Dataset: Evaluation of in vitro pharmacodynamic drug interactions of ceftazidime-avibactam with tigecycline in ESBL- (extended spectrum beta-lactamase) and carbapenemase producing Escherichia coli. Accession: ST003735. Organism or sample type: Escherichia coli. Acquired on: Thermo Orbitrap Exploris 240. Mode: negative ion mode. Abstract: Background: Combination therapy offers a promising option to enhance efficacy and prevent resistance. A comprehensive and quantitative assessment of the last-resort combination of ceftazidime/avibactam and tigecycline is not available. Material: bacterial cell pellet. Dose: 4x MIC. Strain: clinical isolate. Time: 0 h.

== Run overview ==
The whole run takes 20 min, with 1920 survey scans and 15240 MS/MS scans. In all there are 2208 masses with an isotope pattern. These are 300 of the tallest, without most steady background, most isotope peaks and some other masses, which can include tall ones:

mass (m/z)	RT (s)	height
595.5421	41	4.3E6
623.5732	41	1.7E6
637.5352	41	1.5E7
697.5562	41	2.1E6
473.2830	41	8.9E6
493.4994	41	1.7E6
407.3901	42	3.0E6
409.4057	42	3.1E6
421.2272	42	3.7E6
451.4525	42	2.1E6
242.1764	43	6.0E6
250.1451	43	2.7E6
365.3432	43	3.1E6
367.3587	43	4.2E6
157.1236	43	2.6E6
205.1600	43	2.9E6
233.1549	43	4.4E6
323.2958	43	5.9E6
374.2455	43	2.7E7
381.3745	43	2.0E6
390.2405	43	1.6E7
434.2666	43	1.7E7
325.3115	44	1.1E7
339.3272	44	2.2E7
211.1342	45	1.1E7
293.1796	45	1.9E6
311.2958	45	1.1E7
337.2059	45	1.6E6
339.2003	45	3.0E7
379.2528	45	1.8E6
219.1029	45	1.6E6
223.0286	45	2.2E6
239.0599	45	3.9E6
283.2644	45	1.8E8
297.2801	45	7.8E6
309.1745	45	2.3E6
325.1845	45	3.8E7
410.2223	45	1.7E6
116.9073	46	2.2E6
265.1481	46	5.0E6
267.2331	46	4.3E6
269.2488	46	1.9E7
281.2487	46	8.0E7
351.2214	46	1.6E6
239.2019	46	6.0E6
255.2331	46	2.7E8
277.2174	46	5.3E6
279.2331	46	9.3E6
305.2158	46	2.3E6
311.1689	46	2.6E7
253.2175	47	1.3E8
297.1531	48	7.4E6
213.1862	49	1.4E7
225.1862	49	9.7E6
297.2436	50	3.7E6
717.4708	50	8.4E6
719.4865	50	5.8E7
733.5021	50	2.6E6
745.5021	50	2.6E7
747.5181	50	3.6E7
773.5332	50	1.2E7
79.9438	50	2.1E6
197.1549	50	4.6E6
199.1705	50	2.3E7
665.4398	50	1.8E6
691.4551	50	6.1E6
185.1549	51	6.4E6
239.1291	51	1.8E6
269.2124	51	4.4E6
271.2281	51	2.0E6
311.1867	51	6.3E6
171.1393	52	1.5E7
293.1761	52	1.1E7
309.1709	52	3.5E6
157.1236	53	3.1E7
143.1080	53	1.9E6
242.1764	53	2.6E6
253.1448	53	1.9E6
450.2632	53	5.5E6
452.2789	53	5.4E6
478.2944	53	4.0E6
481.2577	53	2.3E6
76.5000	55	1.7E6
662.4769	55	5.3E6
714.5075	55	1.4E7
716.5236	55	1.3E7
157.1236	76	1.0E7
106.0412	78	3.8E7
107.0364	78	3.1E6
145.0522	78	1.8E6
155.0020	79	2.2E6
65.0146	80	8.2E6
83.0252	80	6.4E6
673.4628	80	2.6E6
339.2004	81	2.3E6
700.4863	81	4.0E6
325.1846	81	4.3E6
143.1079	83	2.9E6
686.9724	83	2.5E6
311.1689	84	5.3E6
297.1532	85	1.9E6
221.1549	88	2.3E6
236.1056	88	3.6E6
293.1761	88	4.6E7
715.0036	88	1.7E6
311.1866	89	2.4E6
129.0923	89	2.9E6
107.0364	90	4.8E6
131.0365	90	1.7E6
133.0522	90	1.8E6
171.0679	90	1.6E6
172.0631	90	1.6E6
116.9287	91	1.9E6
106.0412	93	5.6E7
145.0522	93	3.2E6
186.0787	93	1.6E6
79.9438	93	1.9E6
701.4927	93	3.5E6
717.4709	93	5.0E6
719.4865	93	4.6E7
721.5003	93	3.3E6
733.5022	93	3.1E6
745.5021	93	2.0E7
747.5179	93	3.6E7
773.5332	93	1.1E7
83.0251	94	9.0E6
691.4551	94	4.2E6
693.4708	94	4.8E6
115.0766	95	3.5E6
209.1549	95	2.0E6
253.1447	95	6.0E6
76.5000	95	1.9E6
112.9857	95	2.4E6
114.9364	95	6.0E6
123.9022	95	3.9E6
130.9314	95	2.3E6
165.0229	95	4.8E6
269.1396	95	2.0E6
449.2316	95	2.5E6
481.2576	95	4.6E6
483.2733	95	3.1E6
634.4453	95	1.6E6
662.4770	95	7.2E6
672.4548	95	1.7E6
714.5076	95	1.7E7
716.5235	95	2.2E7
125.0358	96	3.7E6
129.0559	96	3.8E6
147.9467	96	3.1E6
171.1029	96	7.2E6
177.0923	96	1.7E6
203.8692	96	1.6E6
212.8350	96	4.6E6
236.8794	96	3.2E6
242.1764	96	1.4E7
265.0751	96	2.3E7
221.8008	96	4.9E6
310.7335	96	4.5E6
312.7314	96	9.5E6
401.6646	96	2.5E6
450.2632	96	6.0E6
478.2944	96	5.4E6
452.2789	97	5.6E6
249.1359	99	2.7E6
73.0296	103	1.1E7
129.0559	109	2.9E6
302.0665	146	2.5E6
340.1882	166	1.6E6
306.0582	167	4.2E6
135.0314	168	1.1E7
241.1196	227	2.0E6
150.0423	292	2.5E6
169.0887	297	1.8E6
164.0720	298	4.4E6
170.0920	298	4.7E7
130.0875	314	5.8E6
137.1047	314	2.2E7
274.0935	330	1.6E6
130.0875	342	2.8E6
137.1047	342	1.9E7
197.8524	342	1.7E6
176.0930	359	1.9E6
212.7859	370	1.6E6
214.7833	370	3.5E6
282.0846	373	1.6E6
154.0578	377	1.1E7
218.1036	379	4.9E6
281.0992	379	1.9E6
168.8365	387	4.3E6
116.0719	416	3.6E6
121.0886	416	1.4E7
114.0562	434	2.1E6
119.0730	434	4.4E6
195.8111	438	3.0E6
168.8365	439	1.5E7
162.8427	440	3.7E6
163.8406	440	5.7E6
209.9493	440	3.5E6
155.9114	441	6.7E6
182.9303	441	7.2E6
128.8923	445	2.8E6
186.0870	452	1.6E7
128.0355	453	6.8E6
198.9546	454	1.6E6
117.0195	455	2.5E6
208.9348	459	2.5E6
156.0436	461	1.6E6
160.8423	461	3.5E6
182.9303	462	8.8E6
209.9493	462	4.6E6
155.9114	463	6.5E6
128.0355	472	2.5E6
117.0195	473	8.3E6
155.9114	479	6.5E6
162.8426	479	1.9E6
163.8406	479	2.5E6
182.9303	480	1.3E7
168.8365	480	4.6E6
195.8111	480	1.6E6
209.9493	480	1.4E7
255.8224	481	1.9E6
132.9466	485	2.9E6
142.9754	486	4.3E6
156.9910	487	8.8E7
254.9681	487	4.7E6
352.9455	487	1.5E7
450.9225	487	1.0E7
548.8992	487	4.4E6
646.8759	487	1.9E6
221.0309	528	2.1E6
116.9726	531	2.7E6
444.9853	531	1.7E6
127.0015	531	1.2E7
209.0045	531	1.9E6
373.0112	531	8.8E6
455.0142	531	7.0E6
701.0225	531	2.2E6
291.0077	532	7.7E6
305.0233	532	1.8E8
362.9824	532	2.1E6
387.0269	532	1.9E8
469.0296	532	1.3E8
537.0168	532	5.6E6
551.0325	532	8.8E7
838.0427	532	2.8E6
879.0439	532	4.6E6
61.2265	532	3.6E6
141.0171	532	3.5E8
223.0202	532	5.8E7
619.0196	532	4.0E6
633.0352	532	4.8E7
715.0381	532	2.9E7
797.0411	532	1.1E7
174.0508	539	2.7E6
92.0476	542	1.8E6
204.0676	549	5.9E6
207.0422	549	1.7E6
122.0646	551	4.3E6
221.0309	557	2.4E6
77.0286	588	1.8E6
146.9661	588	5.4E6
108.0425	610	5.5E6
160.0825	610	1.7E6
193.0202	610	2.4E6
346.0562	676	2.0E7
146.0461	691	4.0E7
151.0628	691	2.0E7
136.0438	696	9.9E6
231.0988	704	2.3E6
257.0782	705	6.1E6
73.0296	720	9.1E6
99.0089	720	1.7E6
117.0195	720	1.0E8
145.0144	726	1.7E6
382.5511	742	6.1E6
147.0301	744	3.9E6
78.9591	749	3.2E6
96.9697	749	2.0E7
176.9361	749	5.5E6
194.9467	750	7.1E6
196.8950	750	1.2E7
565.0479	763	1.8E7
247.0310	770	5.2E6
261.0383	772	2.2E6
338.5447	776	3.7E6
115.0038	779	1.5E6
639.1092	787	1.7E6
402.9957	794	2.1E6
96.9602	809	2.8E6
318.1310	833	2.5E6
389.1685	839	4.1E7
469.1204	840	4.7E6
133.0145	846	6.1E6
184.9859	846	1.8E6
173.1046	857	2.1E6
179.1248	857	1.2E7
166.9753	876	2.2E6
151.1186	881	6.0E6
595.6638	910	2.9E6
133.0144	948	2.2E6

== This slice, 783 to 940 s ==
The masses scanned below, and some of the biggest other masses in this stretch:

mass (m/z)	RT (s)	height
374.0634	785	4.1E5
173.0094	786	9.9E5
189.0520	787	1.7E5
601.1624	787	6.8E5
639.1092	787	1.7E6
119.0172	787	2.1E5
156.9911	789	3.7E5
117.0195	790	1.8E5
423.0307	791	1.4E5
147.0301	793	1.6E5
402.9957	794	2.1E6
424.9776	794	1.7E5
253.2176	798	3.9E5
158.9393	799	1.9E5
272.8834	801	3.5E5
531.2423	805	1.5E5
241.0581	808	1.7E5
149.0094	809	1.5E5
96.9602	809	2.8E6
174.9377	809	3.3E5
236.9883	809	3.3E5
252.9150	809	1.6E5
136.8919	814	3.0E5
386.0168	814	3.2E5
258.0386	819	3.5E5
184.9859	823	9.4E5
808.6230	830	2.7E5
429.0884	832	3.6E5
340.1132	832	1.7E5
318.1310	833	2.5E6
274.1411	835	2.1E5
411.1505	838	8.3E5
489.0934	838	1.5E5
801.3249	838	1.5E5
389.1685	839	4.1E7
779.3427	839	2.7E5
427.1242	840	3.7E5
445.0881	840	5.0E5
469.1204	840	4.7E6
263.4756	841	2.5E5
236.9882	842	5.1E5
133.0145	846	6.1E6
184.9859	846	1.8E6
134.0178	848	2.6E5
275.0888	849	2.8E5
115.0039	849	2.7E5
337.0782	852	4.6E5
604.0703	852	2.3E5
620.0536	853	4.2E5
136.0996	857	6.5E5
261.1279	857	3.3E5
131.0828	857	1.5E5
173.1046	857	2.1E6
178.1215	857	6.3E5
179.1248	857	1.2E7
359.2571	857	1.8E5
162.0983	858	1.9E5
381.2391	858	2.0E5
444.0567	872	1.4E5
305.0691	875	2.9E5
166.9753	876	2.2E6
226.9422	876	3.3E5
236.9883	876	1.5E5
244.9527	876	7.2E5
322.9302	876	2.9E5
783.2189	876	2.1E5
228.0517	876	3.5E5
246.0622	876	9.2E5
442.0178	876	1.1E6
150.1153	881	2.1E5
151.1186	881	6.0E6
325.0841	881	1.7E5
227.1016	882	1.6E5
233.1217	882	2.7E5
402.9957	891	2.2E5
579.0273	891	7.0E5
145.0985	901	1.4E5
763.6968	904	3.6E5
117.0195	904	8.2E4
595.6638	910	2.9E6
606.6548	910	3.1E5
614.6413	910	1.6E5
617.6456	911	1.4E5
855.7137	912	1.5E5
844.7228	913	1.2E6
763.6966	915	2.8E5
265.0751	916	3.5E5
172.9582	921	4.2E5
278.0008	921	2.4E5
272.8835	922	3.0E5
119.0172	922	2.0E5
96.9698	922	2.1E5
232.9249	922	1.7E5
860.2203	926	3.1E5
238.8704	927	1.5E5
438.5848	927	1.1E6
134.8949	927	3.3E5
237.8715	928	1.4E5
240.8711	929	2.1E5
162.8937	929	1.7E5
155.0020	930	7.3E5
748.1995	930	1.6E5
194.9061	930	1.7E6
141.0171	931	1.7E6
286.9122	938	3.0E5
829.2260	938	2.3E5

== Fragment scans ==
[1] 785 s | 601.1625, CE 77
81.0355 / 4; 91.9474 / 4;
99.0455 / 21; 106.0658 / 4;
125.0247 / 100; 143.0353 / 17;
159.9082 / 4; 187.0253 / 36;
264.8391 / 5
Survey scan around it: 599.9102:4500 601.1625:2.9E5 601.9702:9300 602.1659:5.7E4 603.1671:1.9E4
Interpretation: Tentative composition C22H33O19-.
Assigned peaks: 187.0253 C7H7O6- | 143.0353 C6H7O4- | 125.0247 C6H5O3- | 99.0455 C5H7O2- | 81.0355 C5H5O-

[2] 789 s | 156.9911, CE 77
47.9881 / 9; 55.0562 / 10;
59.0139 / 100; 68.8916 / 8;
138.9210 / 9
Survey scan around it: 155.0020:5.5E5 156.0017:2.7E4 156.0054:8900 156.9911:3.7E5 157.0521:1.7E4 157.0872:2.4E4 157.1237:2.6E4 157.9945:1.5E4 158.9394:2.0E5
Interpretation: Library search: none. No confident formula. Precursor loses H3PO4 to 59.0139.

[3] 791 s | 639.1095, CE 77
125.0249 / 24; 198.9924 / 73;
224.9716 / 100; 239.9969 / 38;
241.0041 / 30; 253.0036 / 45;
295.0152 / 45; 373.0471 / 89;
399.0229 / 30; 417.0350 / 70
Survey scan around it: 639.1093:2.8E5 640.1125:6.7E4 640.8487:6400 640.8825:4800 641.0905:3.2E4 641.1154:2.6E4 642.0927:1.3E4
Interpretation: Tentative composition C26H23N8O8S2-. This scan alone may not settle the call.
Assigned peaks: 241.0041 C7H5N4O4S- | 224.9716 C5H5O8S- | 125.0249 C6H5O3-

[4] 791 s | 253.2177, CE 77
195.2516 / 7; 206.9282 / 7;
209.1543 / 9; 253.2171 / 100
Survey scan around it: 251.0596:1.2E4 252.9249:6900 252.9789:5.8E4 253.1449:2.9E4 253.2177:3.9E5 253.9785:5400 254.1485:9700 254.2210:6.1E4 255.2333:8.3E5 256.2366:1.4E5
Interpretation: C16H29O2-; most likely C16H30O2 as [M-H]-. No structure assigned.

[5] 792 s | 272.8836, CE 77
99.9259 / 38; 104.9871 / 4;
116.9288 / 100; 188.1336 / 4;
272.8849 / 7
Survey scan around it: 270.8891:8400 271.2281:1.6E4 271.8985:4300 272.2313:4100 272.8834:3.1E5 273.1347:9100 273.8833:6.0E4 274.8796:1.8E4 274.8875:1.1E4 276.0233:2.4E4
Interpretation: Likely inorganic or metal-containing ion.

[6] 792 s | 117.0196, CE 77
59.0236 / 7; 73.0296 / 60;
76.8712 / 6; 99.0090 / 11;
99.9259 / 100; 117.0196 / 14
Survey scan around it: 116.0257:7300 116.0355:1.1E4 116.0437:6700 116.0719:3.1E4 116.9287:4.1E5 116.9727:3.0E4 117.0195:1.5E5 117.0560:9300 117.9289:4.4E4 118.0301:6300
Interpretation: Composition C4H5O4-; not identified further. The spectrum may be mixed.

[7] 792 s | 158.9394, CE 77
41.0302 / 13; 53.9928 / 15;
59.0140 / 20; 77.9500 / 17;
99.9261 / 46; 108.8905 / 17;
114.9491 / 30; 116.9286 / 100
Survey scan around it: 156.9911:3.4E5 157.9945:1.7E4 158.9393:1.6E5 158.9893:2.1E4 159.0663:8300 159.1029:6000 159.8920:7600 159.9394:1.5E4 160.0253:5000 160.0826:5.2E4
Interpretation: Likely inorganic or metal-containing ion.

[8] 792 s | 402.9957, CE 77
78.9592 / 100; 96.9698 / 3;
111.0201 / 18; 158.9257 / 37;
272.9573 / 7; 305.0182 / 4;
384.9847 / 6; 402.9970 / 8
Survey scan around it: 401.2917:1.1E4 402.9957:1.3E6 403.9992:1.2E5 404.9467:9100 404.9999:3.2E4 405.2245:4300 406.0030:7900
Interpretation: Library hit: Uridine 5'-diphosphate; C9H14N2O12P2; [M-H]-; O(P(=O)(O)O)P(=O)(O)OCC1OC(n2ccc(=O)[nH]c2=O)C(O)C1O. (Nucleosides, nucleotides, and analogues > Pyrimidine nucleotides).
Assigned peaks: 402.9970 C9H13N2O12P2- (precursor) | 384.9847 C9H11N2O11P2- | 305.0182 C9H10N2O8P- (piece *P(=O)(O)OCC1OC(n2ccc(=O)[nH]c2=O)C(O)C1O) | 272.9573 C5H7O9P2- | 111.0201 C4H3N2O2- (piece *n1ccc(=O)[nH]c1=O) | 96.9698 H2O4P- dihydrogen phosphate | 78.9592 O3P- metaphosphate

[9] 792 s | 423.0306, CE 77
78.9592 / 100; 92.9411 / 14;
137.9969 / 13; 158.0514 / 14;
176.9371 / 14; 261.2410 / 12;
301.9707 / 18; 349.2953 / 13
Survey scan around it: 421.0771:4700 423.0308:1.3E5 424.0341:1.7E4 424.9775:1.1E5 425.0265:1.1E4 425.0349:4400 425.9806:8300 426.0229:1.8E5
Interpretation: [M-H]- of C12H18N4O7P2S; a weak lead is Thiamine pyrophosphate, Cc1ncc(C[n+]2csc(CCOP(=O)([O-])OP(=O)(O)O)c2C)c(N)n1 or something close to it.
Assigned peaks: 137.9969 C2H5NO4P- | 78.9592 O3P-
Chance of each structure for C12H18N4O7P2S [M-H]-: Thiamine pyrophosphate, Cc1ncc(C[n+]2csc(CCOP(=O)([O-])OP(=O)(O)O)c2C)c(N)n1: 46% | CC1=C(CCOP(=O)(O)OP(=O)(O)O)SC2Nc3nc(C)ncc3CN12: 5% | not listed: 49%

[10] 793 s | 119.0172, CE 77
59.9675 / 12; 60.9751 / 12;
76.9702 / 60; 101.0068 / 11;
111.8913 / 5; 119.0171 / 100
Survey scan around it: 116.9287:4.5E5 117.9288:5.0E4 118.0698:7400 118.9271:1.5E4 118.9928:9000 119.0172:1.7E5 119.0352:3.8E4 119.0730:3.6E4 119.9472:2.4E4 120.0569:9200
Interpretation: Tentative composition C4H7O2S-. Likely class: Sulfonyls.
Assigned peaks: 119.0171 C4H7O2S- (precursor) | 101.0068 C4H5OS- | 76.9702 CHO2S- | 60.9751 CHOS-

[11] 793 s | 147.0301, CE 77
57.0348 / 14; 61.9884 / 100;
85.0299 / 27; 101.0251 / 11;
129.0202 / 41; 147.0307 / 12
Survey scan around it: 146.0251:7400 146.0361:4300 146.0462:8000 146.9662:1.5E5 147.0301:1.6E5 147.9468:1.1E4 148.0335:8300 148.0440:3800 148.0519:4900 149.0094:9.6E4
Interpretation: Composition C5H7O5-; not identified further.

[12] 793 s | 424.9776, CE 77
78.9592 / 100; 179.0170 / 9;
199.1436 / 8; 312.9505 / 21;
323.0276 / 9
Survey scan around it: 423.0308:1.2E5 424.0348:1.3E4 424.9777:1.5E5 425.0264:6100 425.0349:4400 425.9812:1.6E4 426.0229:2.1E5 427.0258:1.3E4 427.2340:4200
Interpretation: Appears at about the same time as scan 8, and together they fit one molecule, C9H14N2O12P2, as [M-H]- there and [M+Na-2H]- here. Likely Uridine 5'-diphosphate, O=c1ccn(C2OC(COP(=O)(O)OP(=O)(O)O)C(O)C2O)c(=O)[nH]1 (C9H14N2O12P2, [M+Na-2H]-). Likely class: Pyrimidine nucleotides. This ion alone may not settle the call.
Assigned peaks: 78.9592 O3P- metaphosphate

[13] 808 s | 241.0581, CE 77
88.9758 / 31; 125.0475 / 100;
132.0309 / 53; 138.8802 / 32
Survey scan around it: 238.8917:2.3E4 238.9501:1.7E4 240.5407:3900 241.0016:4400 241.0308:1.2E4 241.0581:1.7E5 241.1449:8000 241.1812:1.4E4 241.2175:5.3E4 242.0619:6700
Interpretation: Tentative composition C8H9N4O5-. Likely class: Carboxylic acids and derivatives.
Assigned peaks: 132.0309 C4H6NO4- | 125.0475 C4H5N4O-

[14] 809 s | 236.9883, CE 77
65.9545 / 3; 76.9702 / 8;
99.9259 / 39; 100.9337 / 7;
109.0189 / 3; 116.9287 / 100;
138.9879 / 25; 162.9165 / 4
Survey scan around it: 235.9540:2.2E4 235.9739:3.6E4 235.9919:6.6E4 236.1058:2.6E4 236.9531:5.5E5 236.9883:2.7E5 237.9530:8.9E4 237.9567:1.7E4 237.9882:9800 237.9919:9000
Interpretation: Likely inorganic or metal-containing ion. The spectrum may be mixed.

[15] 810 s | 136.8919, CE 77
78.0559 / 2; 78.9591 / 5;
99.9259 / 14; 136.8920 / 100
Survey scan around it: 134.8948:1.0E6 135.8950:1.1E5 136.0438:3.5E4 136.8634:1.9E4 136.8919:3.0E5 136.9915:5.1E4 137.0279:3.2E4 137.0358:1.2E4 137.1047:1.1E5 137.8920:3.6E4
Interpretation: Likely inorganic or metal-containing ion. This scan alone may not settle the call.

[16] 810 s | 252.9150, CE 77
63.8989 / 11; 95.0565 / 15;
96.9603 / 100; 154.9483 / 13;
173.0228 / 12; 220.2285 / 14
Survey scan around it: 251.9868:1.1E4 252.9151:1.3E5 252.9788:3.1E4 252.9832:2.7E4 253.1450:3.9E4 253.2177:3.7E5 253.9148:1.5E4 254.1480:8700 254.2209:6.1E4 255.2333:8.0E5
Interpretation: Likely inorganic or metal-containing ion. The spectrum may be mixed.

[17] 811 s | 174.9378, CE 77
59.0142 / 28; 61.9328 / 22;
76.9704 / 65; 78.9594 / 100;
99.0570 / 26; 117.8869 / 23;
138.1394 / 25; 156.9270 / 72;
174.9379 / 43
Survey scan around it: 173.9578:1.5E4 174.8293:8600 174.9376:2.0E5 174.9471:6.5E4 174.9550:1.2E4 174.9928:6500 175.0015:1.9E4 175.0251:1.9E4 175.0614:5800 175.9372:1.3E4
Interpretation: Likely inorganic or metal-containing ion. This scan alone may not settle the call.

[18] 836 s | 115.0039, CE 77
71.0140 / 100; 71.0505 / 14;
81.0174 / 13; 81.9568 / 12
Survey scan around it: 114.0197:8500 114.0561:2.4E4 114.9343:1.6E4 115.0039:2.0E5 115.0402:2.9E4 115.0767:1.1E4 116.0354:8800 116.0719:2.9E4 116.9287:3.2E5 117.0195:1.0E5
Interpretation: C4H3O4-; most likely C4H4O4 as [M-H]-. No structure assigned.
Assigned peaks: 71.0140 C3H3O2-
Chance of each structure for C4H4O4 [M-H]-: Fumaric acid, O=C(O)C=CC(=O)O: 22% | 3,4-dioxobutanoic acid, O=CC(=O)CC(=O)O: 5% | not listed: 73%

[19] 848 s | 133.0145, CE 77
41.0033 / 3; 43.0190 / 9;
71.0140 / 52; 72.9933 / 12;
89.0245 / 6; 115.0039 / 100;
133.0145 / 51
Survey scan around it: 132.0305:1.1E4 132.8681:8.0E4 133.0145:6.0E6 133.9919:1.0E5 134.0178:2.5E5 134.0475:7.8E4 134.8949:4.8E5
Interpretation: [M-H]- of Malic acid (C4H6O5); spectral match. O=C(O)CC(O)C(=O)O. Compound class: Organic acids and derivatives > Hydroxy acids and derivatives.
Assigned peaks: 133.0145 C4H5O5- (precursor) | 115.0039 C4H3O4- | 89.0245 C3H5O3- | 72.9933 C2HO3- | 71.0140 C3H3O2- | 43.0190 C2H3O- | 41.0033 C2HO-

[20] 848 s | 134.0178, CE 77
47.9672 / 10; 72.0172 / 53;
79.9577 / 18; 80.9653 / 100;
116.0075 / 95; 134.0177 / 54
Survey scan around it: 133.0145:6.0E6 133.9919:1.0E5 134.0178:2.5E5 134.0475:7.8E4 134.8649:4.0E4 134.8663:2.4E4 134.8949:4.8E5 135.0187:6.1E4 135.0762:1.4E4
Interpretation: Composition C4H5O5-; not identified further. What was isolated is the M+1 isotope of that ion.

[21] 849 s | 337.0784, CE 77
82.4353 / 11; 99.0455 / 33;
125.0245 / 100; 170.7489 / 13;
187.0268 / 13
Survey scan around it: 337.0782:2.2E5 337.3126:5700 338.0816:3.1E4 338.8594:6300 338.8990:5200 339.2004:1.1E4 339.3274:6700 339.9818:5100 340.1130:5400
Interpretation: C12H17O11-; most likely C12H18O11 as [M-H]-. No structure assigned.
Assigned peaks: 125.0245 C6H5O3- | 99.0455 C5H7O2-
Chance of each structure for C12H18O11 [M-H]-: O=C(O)CC(CC(=O)O)(CC(=O)O)OC1OCC(O)C(O)C1O (in silico): 15% | not listed: 85%

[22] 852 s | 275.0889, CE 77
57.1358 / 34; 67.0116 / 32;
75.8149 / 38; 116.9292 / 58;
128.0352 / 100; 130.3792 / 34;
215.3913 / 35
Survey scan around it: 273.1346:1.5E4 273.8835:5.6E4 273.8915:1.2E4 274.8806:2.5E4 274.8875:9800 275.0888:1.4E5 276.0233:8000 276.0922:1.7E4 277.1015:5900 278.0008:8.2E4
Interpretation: [M-H]- of C10H16N2O7; a weak lead is .gamma.-Glutamyl-L-glutamic Acid, NC(CCC(=O)NC(CCC(=O)O)C(=O)O)C(=O)O or something close to it. Much of the strong signal is not assigned to this ion.

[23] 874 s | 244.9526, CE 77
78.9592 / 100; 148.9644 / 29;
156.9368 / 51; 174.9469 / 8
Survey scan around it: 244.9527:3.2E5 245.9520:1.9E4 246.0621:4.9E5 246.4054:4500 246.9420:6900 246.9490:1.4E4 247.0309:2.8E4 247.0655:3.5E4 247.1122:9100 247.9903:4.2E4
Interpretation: Likely inorganic or metal-containing ion.

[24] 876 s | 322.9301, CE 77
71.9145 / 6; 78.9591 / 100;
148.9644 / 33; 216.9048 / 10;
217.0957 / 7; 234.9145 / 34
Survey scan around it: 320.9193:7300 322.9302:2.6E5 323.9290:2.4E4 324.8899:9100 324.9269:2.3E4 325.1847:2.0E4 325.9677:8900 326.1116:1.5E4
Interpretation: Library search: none. Ranked ion formulas (unconfirmed): C9H5Cl2N2O5S- 0.08.

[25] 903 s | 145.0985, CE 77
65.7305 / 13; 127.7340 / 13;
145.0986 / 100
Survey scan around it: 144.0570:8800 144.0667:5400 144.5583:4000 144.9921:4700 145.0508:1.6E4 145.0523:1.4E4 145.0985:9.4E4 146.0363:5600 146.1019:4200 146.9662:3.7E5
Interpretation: Tentative composition C6H13N2O2-. This scan alone may not settle the call.

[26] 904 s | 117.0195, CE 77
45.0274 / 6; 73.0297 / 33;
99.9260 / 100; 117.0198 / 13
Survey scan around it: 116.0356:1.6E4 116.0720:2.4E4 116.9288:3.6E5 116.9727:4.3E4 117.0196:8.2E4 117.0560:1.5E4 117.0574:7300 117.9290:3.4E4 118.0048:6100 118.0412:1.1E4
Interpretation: Composition C4H5O4-; not identified further. The spectrum may be mixed.

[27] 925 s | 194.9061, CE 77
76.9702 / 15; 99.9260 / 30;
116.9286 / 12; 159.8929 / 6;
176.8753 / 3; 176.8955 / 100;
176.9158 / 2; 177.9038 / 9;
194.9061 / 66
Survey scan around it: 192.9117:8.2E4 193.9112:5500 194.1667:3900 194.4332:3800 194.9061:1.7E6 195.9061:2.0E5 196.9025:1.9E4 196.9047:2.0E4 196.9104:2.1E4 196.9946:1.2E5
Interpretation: Likely inorganic or metal-containing ion.

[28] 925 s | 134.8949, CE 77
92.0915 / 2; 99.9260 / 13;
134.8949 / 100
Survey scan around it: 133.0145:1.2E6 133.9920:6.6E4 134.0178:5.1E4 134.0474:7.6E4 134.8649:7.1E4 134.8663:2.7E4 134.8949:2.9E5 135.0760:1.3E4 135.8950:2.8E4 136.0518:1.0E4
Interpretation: Likely inorganic or metal-containing ion. This scan alone may not settle the call.

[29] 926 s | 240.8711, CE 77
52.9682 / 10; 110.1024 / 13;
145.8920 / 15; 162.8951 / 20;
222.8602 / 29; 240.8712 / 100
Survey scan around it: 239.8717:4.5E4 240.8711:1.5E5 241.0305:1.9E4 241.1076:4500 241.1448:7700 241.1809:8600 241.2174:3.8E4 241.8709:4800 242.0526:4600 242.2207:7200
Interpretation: Likely inorganic or metal-containing ion.

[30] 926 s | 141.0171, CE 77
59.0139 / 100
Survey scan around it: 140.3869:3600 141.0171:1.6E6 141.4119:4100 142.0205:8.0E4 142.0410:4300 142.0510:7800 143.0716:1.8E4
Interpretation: Reads as salt cluster ion (C4H6O4Na-). This scan alone may not settle the call.

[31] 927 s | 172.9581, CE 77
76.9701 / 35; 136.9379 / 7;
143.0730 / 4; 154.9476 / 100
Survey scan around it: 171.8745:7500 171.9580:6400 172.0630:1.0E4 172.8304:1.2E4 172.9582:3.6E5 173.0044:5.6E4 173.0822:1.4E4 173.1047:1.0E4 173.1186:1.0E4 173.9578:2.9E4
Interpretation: Tentative composition C2H5O5S2-. This scan alone may not settle the call.
Assigned peaks: 154.9476 C2H3O4S2- | 136.9379 C2HO3S2- | 76.9701 CHO2S-

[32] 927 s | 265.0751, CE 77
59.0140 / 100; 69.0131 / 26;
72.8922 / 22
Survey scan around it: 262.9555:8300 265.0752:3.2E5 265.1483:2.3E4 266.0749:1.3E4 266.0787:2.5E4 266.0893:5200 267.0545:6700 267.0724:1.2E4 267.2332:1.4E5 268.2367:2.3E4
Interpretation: Composition C10H17O6S-; not identified further. This scan alone may not settle the call.
Assigned peaks: 59.0140 C2H3O2-

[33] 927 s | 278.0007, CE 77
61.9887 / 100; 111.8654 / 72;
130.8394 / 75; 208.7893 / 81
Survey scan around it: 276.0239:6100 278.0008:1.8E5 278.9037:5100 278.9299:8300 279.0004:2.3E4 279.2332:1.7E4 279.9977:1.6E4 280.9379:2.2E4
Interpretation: Likely inorganic or metal-containing ion.

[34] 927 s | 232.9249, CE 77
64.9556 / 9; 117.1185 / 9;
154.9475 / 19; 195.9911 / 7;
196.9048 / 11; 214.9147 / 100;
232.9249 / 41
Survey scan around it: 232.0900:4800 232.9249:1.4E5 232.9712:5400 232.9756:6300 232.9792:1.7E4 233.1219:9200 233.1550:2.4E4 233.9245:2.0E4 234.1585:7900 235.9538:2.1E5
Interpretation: Likely inorganic or metal-containing ion.

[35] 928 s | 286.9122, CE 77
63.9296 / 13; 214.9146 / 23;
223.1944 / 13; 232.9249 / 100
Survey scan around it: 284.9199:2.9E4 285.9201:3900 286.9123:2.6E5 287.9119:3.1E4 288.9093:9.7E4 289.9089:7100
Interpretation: Likely inorganic or metal-containing ion.

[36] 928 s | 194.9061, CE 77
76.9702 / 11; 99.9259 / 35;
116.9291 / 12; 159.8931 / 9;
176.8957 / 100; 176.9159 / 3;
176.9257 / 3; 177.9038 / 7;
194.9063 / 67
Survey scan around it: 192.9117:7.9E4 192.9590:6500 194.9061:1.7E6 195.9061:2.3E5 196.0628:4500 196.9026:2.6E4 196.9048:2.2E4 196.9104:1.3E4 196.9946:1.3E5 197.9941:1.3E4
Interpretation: Likely inorganic or metal-containing ion.

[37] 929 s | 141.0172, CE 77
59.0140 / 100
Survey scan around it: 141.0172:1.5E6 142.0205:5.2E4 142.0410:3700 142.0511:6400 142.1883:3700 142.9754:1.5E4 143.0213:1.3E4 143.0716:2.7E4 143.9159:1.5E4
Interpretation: Tentative composition C4H6NaO4-. This ion alone may not settle the call.
Assigned peaks: 59.0140 C2H3O2-

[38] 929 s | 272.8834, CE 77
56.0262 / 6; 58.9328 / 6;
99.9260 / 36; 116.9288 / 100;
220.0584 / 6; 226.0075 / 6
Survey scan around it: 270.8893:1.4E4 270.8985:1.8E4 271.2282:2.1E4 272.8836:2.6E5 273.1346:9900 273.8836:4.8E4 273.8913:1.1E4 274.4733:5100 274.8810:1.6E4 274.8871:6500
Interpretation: Likely inorganic or metal-containing ion.

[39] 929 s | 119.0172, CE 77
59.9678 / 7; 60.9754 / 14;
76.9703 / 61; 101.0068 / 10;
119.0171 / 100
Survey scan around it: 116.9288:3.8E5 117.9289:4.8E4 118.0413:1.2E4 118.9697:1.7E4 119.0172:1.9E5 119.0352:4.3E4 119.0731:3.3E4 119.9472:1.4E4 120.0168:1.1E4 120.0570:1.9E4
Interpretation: Tentative composition C4H7O2S-. Likely class: Sulfonyls.
Assigned peaks: 119.0171 C4H7O2S- (precursor) | 101.0068 C4H5OS- | 76.9703 CHO2S- | 60.9754 CHOS-

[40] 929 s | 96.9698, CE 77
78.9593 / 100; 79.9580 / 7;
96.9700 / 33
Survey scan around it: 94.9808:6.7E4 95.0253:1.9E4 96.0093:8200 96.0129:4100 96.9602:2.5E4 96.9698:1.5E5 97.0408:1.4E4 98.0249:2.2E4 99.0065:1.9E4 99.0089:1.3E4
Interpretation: Tentative composition CH2ClO3-. This scan alone may not settle the call.
Assigned peaks: 96.9700 CH2ClO3- (precursor) | 78.9593 CClO2-
Chance of each structure for CH3ClO3 [M-H]-: chloromethanetriol, OC(O)(O)Cl: 21% | not listed: 79%

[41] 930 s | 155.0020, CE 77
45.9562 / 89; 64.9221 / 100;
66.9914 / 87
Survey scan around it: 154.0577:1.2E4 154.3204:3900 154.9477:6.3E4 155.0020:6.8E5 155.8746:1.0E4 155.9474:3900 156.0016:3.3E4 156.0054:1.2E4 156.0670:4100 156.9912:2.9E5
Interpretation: Tentative composition C3H7O5S-. This scan alone may not settle the call.

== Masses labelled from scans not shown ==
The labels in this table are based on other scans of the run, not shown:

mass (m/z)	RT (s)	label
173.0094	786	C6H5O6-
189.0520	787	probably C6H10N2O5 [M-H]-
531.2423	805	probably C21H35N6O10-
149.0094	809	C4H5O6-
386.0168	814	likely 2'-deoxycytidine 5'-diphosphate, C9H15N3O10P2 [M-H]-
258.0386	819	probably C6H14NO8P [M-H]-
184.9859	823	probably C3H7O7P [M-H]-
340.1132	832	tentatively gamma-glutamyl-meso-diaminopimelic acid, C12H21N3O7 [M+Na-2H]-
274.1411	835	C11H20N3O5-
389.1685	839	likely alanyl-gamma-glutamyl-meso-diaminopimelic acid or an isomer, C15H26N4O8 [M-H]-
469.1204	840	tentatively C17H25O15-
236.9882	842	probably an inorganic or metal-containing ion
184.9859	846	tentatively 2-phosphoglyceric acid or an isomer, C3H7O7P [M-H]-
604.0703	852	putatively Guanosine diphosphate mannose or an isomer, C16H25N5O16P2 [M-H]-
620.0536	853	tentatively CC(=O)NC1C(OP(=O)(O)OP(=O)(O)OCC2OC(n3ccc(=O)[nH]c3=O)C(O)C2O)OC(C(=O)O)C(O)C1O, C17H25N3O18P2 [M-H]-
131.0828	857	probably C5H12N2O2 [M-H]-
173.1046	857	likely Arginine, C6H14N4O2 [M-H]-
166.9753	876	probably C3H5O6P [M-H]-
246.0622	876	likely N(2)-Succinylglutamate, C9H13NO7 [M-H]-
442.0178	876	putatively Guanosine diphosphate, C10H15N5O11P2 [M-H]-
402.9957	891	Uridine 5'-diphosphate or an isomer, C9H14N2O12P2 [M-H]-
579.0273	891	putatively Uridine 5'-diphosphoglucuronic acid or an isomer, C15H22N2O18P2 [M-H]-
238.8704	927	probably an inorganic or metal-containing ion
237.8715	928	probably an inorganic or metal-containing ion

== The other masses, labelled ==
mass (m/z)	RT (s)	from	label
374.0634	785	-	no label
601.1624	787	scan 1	tentatively C22H33O19-
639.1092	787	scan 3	tentatively C26H23N8O8S2-
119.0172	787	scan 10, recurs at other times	tentatively C4H7O2S- (perhaps background, or a peak's tail)
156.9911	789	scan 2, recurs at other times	no label (perhaps background, or a peak's tail)
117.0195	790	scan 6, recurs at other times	probably C4H5O4- (the spectrum may be mixed) (perhaps background, or a peak's tail)
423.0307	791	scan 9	tentatively Thiamine pyrophosphate or an isomer, C12H18N4O7P2S [M-H]-
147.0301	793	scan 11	probably C5H7O5-
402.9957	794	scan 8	putatively Uridine 5'-diphosphate, C9H14N2O12P2 [M-H]-
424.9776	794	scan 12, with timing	probably [M+Na-2H]- of the molecule that gives 402.9957 (putatively Uridine 5'-diphosphate)
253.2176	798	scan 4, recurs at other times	probably C16H30O2 [M-H]- (perhaps background, or a peak's tail)
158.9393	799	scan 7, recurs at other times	probably an inorganic or metal-containing ion (perhaps background, or a peak's tail)
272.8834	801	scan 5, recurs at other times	probably an inorganic or metal-containing ion (perhaps background, or a peak's tail)
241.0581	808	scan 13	tentatively C8H9N4O5-
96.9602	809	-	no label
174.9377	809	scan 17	probably an inorganic or metal-containing ion
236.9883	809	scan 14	probably an inorganic or metal-containing ion
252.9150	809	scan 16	probably an inorganic or metal-containing ion
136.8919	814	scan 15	probably an inorganic or metal-containing ion
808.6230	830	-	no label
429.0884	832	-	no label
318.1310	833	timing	probably [M-H]- of the molecule that gives 340.1132 (tentatively gamma-glutamyl-meso-diaminopimelic acid)
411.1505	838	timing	probably [M+Na-2H]- of the molecule that gives 389.1685 (C15H26N4O8)
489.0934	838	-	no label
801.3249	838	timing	probably [2M+Na-2H]- of the molecule that gives 389.1685 (C15H26N4O8)
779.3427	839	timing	probably [2M-H]- of the molecule that gives 389.1685 (C15H26N4O8)
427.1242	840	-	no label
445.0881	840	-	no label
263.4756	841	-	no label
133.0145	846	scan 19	putatively Malic acid, C4H6O5 [M-H]-
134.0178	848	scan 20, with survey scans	probably an isotope peak of 133.0145
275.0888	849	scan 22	tentatively .gamma.-Glutamyl-L-glutamic Acid or an isomer, C10H16N2O7 [M-H]- (the spectrum may be mixed)
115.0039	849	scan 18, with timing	probably [M-H-H2O]- of the molecule that gives 133.0145 (putatively Malic acid)
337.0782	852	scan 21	probably C12H18O11 [M-H]-
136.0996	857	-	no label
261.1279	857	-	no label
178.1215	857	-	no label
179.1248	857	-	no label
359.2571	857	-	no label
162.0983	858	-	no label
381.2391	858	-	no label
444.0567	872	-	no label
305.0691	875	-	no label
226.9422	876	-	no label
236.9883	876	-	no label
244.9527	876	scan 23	probably an inorganic or metal-containing ion
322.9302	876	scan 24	no label
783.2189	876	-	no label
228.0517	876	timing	probably [M-H-H2O]- of the molecule that gives 246.0622 (likely N(2)-Succinylglutamate)
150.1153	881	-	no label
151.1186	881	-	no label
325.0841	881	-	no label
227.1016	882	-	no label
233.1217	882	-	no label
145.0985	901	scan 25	tentatively C6H13N2O2-
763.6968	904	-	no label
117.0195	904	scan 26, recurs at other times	probably C4H5O4- (the spectrum may be mixed) (perhaps background, or a peak's tail)
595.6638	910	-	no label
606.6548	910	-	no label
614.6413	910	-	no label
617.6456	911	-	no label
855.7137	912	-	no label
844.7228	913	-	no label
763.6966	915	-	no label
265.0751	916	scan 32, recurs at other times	probably C10H17O6S- (perhaps background, or a peak's tail)
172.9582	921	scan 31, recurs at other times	tentatively C2H5O5S2- (perhaps background, or a peak's tail)
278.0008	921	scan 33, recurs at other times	probably an inorganic or metal-containing ion (perhaps background, or a peak's tail)
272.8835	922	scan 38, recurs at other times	probably an inorganic or metal-containing ion (perhaps background, or a peak's tail)
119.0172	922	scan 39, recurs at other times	tentatively C4H7O2S- (perhaps background, or a peak's tail)
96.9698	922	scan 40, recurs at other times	tentatively CH2ClO3- (perhaps background, or a peak's tail)
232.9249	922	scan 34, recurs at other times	probably an inorganic or metal-containing ion (perhaps background, or a peak's tail)
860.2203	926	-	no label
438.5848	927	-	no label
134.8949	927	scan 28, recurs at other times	probably an inorganic or metal-containing ion (perhaps background, or a peak's tail)
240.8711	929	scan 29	probably an inorganic or metal-containing ion
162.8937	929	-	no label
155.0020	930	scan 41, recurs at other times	tentatively C3H7O5S- (perhaps background, or a peak's tail)
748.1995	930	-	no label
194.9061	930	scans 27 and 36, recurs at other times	probably an inorganic or metal-containing ion (perhaps background, or a peak's tail)
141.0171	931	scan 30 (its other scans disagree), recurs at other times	probably a salt cluster ion (perhaps background, or a peak's tail)
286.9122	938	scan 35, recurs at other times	probably an inorganic or metal-containing ion (perhaps background, or a peak's tail)
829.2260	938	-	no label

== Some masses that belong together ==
- At 794 s, 2 masses probably come from one molecule, putatively Uridine 5'-diphosphate (C9H14N2O12P2): 402.9957 [M-H]- and 424.9776 [M+Na-2H]-.
- At 832 s, 2 masses probably come from one molecule, tentatively gamma-glutamyl-meso-diaminopimelic acid (C12H21N3O7): 340.1132 [M+Na-2H]- and 318.1310 [M-H]-.
- At 839 s, 4 masses probably come from one molecule, likely alanyl-gamma-glutamyl-meso-diaminopimelic acid or an isomer (C15H26N4O8): 389.1685 [M-H]-, 411.1505 [M+Na-2H]-, 779.3427 [2M-H]- and 801.3249 [2M+Na-2H]-.
- At 846 s, 2 masses probably come from one molecule, putatively Malic acid (C4H6O5): 133.0145 [M-H]- and 115.0039 [M-H-H2O]-.
- At 876 s, 2 masses probably come from one molecule, likely N(2)-Succinylglutamate (C9H13NO7): 246.0622 [M-H]- and 228.0517 [M-H-H2O]-.